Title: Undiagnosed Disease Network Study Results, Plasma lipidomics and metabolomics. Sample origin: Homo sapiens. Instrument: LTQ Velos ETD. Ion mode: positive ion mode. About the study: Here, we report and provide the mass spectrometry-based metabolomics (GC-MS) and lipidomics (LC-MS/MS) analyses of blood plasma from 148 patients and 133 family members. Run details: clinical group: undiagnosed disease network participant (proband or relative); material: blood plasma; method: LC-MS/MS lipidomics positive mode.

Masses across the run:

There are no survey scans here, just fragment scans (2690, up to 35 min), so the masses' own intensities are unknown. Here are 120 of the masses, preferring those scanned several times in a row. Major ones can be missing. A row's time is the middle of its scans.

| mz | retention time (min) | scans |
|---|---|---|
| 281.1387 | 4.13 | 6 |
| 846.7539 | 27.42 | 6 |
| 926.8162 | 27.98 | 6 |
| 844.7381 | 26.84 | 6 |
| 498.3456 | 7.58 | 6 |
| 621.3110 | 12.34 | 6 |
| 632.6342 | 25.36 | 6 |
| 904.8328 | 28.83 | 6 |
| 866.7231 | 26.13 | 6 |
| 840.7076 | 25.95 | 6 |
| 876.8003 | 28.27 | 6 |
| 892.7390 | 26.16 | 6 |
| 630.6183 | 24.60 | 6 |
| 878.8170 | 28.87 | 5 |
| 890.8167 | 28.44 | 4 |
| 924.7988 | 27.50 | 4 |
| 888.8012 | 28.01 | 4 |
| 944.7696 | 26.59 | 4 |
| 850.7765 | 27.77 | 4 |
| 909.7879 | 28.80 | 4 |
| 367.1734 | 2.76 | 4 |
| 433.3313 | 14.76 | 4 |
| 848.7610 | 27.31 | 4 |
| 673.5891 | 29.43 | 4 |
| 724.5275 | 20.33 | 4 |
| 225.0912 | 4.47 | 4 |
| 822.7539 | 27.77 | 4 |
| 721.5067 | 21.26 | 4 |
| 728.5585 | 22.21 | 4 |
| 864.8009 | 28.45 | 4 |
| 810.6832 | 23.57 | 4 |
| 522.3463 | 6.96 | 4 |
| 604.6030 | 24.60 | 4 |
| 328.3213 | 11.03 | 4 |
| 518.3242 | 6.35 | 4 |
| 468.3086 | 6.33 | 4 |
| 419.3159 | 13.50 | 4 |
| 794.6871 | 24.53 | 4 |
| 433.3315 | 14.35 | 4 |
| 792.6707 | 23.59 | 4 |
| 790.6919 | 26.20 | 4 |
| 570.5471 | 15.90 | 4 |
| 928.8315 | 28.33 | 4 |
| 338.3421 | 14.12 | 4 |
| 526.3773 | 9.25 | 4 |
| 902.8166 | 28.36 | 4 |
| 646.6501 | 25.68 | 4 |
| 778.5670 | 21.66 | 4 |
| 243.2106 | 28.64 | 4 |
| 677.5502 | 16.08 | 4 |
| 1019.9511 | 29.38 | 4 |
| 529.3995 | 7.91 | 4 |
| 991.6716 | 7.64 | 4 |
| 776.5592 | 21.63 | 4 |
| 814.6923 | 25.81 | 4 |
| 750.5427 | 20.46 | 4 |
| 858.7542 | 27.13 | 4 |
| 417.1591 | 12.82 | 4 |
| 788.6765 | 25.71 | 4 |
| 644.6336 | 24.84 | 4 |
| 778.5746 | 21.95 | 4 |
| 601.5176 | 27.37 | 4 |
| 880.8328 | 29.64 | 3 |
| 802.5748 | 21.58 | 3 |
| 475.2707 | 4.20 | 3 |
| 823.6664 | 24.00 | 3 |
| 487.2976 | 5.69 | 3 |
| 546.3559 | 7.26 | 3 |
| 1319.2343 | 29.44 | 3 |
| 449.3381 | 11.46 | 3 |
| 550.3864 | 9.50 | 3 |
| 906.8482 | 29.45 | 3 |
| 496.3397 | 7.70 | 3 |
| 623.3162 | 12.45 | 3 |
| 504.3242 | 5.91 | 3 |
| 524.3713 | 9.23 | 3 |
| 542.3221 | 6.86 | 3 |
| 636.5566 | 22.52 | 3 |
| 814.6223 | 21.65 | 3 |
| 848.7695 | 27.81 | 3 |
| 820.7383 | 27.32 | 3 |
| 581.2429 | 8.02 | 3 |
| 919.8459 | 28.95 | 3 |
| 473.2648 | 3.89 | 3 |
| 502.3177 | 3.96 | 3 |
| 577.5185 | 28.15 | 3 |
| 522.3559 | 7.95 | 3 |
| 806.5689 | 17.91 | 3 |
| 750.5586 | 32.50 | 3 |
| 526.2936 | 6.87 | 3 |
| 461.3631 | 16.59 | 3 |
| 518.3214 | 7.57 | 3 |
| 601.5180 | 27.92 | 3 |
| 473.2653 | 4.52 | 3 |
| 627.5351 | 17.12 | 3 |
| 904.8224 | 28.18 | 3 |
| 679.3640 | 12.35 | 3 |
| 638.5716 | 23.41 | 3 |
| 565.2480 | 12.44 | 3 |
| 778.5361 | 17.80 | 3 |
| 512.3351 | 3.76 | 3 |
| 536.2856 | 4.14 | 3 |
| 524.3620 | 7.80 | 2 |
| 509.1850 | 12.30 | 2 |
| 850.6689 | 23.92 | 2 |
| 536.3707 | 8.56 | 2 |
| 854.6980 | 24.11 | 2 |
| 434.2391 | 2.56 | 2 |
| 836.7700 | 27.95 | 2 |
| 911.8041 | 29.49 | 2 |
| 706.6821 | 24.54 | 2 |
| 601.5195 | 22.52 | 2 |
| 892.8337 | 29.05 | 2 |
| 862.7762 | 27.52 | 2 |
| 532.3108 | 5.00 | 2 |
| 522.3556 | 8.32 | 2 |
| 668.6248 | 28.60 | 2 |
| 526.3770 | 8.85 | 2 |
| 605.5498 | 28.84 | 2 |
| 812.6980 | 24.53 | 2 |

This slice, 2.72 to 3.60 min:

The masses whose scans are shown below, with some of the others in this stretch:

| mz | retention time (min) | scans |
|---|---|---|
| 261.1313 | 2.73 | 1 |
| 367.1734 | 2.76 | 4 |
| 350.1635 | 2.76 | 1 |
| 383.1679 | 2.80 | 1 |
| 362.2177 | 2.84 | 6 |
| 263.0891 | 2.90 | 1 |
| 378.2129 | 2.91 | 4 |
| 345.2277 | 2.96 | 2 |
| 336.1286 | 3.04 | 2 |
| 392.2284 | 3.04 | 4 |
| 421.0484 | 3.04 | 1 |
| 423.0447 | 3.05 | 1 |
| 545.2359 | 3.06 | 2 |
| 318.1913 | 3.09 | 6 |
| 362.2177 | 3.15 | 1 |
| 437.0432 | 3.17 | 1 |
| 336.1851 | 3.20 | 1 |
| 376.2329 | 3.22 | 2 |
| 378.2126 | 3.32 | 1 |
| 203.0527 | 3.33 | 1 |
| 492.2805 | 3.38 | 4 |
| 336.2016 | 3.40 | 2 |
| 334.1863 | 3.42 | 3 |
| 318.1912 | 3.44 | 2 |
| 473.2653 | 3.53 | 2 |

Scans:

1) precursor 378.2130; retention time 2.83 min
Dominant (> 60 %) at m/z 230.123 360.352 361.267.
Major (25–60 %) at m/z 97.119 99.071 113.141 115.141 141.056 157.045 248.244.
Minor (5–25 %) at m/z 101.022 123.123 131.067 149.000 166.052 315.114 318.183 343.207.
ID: Unknown.

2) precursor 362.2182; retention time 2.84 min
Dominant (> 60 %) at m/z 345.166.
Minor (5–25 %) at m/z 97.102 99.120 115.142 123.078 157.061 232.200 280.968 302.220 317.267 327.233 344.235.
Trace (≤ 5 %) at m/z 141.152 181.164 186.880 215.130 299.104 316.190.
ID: Ion formula C17H32NO7+; adduct and structure open. A better scan would help confirm this.

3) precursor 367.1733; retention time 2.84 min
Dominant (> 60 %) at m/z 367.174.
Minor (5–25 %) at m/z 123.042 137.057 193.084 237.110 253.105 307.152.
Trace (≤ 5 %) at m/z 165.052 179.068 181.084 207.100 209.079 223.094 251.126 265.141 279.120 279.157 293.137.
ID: C17H28NaO7+; most likely C17H28O7 as [M+Na]+. No structure assigned. (p = 0.84).
Peak assignments:
123.042: C5H8NaO2+
137.057: C6H10NaO2+
165.052: C7H10NaO3+
179.068: C8H12NaO3+
181.084: C8H14NaO3+
193.084: C9H14NaO3+
207.100: C10H16NaO3+
209.079: C9H14NaO4+
223.094: C10H16NaO4+
237.110: C11H18NaO4+
251.126: C12H20NaO4+
253.105: C11H18NaO5+
265.141: C13H22NaO4+
279.120: C13H20NaO5+
279.157: C14H24NaO4+
293.137: C14H22NaO5+
307.152: C15H24NaO5+
367.174: C17H28NaO7+ (precursor)

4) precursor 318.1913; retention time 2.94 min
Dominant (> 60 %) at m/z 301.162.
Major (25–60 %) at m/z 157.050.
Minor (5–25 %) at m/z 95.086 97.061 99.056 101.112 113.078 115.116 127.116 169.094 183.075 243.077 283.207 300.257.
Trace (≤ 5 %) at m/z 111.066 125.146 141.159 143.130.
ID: Ion formula C15H28NO6+; adduct and structure open. A better scan would help confirm this.

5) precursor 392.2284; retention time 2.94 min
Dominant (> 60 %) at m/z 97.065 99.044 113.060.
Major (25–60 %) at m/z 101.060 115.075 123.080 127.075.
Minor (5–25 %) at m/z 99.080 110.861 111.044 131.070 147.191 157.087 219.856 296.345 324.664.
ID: Best ion formula, uncertain: C18H34NO8+. (p = 0.64).
Peak assignments:
97.065: C6H9O+
99.044: C5H7O2+
99.080: C6H11O+
101.060: C5H9O2+
111.044: C6H7O2+
113.060: C6H9O2+
115.075: C6H11O2+
123.080: C8H11O+
127.075: C7H11O2+
131.070: C6H11O3+

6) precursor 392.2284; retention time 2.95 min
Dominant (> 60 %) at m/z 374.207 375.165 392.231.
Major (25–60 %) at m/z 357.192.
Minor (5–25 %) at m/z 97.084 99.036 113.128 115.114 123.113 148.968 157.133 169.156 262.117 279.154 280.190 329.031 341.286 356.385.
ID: Precursor loses H2O + NH3 to 357.192. Low-mass fragments fit 157.133 C8H17N2O+.

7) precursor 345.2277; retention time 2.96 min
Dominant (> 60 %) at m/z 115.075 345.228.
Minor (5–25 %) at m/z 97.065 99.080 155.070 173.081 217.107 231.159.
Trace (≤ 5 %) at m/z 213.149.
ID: Candidate ion formulas, none certain: C18H33O6+ 0.63. Top candidate: [M+H]+ of C18H32O6. Assuming C18H33O6+: assigned ions: 231.159 C12H23O4+, 217.107 C10H17O5+, 213.149 C12H21O3+, 173.081 C8H13O4+, 155.070 C8H11O3+, 115.075 C6H11O2+, 99.080 C6H11O+, 97.065 C6H9O+.

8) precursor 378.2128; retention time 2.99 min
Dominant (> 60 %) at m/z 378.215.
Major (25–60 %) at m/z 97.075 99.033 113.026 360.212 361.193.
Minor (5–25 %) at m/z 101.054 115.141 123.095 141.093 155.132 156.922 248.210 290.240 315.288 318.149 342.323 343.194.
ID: No confident match or formula.

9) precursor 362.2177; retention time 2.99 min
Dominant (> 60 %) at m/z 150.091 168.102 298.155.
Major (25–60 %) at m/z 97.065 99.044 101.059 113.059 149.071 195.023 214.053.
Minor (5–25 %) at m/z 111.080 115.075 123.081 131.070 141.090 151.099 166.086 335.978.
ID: Ion formula C17H32NO7+; adduct and structure open. A better scan would help confirm this. (p = 0.95).
Peak assignments:
97.065: C6H9O+
99.044: C5H7O2+
101.059: C5H9O2+
111.080: C7H11O+
113.059: C6H9O2+
115.075: C6H11O2+
123.081: C8H11O+
131.070: C6H11O3+
150.091: C9H12NO+
151.099: C9H13NO+•
166.086: C9H12NO2+
168.102: C9H14NO2+

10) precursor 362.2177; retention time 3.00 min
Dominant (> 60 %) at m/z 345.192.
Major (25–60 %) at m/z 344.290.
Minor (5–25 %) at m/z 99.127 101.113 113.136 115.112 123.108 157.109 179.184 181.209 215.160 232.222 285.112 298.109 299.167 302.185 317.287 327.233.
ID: C17H32NO7+; most likely C17H28O7 as [M+NH4]+. No structure assigned. A better scan would help confirm this. (p = 0.74).
Peak assignments:
115.112: C7H15O+
345.192: C17H29O7+

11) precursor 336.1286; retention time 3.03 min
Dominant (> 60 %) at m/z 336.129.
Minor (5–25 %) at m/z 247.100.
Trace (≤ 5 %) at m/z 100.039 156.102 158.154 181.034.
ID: Low-mass fragments fit 156.102 C8H14NO2+, 100.039 C4H6NO2+.

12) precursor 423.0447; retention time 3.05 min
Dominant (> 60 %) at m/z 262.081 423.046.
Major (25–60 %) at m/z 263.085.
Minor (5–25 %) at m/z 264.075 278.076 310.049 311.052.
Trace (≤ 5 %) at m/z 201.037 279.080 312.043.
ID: Candidate ion formulas, none certain: C15H20ClN2O6S2+ 0.23.

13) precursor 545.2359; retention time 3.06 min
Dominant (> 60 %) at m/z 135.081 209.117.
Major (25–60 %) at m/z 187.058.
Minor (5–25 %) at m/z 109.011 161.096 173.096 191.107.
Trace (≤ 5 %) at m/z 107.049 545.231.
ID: Candidate ion formulas, none certain: C27H38NaO10+ 0.66. Top candidate: [M+Na]+ of C27H38O10. Assuming C27H38NaO10+: fragment formulas: 209.117 C12H17O3+, 191.107 C12H15O2+, 187.058 C6H12NaO5+, 173.096 C12H13O+, 161.096 C11H13O+, 135.081 C9H11O+.

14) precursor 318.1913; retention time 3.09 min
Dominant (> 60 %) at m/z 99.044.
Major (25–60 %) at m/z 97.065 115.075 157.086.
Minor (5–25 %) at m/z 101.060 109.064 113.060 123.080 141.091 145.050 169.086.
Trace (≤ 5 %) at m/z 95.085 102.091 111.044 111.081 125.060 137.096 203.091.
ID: C15H28NO6+; most likely C15H24O6 as [M+NH4]+. No structure assigned. (p = 0.88).
Peak assignments:
95.085: C7H11+
97.065: C6H9O+
99.044: C5H7O2+
101.060: C5H9O2+
109.064: C7H9O+
111.044: C6H7O2+
113.060: C6H9O2+
115.075: C6H11O2+
123.080: C8H11O+
125.060: C7H9O2+
141.091: C8H13O2+
145.050: C6H9O4+
157.086: C8H13O3+
169.086: C9H13O3+
Chance of each structure for C15H24O6 [M+NH4]+:
CC=COC1C(C2COC(C)(C)O2)OC2OC(C)(C)OC21: 0.11
not listed: 0.89

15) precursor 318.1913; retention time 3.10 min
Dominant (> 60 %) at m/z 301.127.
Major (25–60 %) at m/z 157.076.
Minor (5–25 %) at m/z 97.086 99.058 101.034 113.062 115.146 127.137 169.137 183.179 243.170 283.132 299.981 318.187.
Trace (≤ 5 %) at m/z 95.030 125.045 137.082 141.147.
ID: Ion formula C15H28NO6+; adduct and structure open. A better scan would help confirm this. Some main peaks are unassigned, so the spectrum may be mixed.

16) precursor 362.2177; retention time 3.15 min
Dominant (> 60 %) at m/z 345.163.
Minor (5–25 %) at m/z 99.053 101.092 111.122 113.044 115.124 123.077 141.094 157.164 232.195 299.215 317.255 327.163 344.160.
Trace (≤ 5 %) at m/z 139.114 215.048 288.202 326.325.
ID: Ion formula C17H32NO7+; adduct and structure open. A better scan would help confirm this.

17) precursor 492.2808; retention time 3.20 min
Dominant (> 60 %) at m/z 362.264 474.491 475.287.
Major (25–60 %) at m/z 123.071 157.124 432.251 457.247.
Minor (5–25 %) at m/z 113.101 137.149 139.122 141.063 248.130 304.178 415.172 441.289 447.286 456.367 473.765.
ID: Ion formula C23H42NO10+; adduct and structure open. A better scan would help confirm this.

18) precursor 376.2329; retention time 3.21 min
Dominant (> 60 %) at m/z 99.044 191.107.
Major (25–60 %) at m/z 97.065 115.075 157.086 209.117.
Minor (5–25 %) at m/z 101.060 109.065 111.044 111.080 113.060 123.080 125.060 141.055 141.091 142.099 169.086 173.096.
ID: C18H34NO7+; most likely C18H30O7 as [M+NH4]+. No structure assigned. A better scan would help confirm this. (p = 0.76).
Peak assignments:
97.065: C6H9O+
99.044: C5H7O2+
101.060: C5H9O2+
109.065: C7H9O+
111.044: C6H7O2+
111.080: C7H11O+
113.060: C6H9O2+
115.075: C6H11O2+
123.080: C8H11O+
125.060: C7H9O2+
141.055: C7H9O3+
141.091: C8H13O2+
157.086: C8H13O3+
169.086: C9H13O3+
173.096: C12H13O+
191.107: C12H15O2+

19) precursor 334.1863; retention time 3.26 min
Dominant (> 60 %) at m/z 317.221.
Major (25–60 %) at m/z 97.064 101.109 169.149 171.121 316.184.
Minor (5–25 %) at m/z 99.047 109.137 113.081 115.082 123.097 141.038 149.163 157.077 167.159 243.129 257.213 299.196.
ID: Ion formula C15H28NO7+; adduct and structure open. A better scan would help confirm this.

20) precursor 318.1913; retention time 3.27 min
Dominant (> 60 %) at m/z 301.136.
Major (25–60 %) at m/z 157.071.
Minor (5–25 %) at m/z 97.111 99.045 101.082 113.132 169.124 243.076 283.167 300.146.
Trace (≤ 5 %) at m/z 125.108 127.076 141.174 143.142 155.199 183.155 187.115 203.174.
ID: Ion formula C15H28NO6+; adduct and structure open. A better scan would help confirm this. Some main peaks are unassigned, so the spectrum may be mixed.

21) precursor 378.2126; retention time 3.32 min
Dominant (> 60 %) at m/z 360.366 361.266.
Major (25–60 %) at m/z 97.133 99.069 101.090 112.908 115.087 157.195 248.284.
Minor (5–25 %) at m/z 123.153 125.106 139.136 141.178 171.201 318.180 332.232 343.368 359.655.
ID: Best ion formula, uncertain: C17H32NO8+. A better scan would help confirm this. Some main peaks are unassigned, so the spectrum may be mixed.

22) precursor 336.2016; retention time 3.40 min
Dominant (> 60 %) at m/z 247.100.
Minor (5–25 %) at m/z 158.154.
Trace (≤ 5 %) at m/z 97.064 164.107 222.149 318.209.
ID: Best ion formula, uncertain: C15H30NO7+. A better scan would help confirm this.

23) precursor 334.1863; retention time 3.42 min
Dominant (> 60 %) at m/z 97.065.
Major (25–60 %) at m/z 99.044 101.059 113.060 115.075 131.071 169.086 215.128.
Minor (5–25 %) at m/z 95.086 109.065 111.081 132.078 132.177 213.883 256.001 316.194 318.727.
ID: C15H28NO7+; most likely C15H24O7 as [M+NH4]+. No structure assigned. A better scan would help confirm this. (p = 0.75).
Peak assignments:
95.086: C7H11+
97.065: C6H9O+
99.044: C5H7O2+
101.059: C5H9O2+
109.065: C7H9O+
111.081: C7H11O+
113.060: C6H9O2+
115.075: C6H11O2+
131.071: C6H11O3+
169.086: C9H13O3+
215.128: C11H19O4+

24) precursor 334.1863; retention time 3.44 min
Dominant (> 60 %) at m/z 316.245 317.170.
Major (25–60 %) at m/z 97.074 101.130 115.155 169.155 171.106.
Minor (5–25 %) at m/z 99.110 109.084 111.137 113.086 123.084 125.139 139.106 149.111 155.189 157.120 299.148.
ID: Ion formula C15H28NO7+; adduct and structure open. A better scan would help confirm this.

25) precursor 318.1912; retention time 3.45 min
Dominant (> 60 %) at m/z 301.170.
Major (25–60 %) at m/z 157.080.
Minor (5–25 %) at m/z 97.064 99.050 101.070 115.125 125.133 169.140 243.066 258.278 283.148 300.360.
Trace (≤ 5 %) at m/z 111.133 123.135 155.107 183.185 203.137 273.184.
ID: Best ion formula, uncertain: C15H28NO6+. Some main peaks are unassigned, so the spectrum may be mixed.

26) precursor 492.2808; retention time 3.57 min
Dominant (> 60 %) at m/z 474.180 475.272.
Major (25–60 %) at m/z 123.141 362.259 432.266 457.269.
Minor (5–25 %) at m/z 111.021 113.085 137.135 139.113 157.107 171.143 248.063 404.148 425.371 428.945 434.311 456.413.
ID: Ion formula C23H42NO10+; adduct and structure open. A better scan would help confirm this. Some main peaks are unassigned, so the spectrum may be mixed.

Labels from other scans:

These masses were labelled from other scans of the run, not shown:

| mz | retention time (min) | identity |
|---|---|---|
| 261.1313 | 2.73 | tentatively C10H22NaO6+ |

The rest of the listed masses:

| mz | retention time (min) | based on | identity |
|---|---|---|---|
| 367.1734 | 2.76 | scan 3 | probably C17H28O7 [M+Na]+ |
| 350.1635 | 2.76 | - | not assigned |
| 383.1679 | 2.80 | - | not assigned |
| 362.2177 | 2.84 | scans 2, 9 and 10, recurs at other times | probably C17H28O7 [M+NH4]+ (perhaps background, or a peak's tail) |
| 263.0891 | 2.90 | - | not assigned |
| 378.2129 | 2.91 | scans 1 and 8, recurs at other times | not assigned (perhaps background, or a peak's tail) |
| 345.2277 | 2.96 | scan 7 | not assigned |
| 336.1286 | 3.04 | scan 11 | not assigned |
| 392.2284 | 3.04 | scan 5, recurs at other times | tentatively C18H34NO8+ (perhaps background, or a peak's tail) |
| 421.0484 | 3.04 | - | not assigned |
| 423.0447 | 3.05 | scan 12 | not assigned |
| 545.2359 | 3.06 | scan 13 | not assigned |
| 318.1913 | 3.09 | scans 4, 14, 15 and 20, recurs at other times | probably C15H24O6 [M+NH4]+ (perhaps background, or a peak's tail) |
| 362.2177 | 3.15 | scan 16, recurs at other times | probably C17H32NO7+ (perhaps background, or a peak's tail) |
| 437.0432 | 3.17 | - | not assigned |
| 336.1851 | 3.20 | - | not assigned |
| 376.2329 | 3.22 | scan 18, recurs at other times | probably C18H30O7 [M+NH4]+ (perhaps background, or a peak's tail) |
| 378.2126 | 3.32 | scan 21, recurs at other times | tentatively C17H32NO8+ (the spectrum may be mixed) (perhaps background, or a peak's tail) |
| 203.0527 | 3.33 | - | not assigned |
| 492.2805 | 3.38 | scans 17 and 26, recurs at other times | probably C23H42NO10+ (perhaps background, or a peak's tail) |
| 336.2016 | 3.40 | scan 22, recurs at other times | tentatively C15H30NO7+ (perhaps background, or a peak's tail) |
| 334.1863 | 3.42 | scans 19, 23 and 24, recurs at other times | probably C15H24O7 [M+NH4]+ (perhaps background, or a peak's tail) |
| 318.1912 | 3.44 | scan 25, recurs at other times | tentatively C15H28NO6+ (the spectrum may be mixed) (perhaps background, or a peak's tail) |
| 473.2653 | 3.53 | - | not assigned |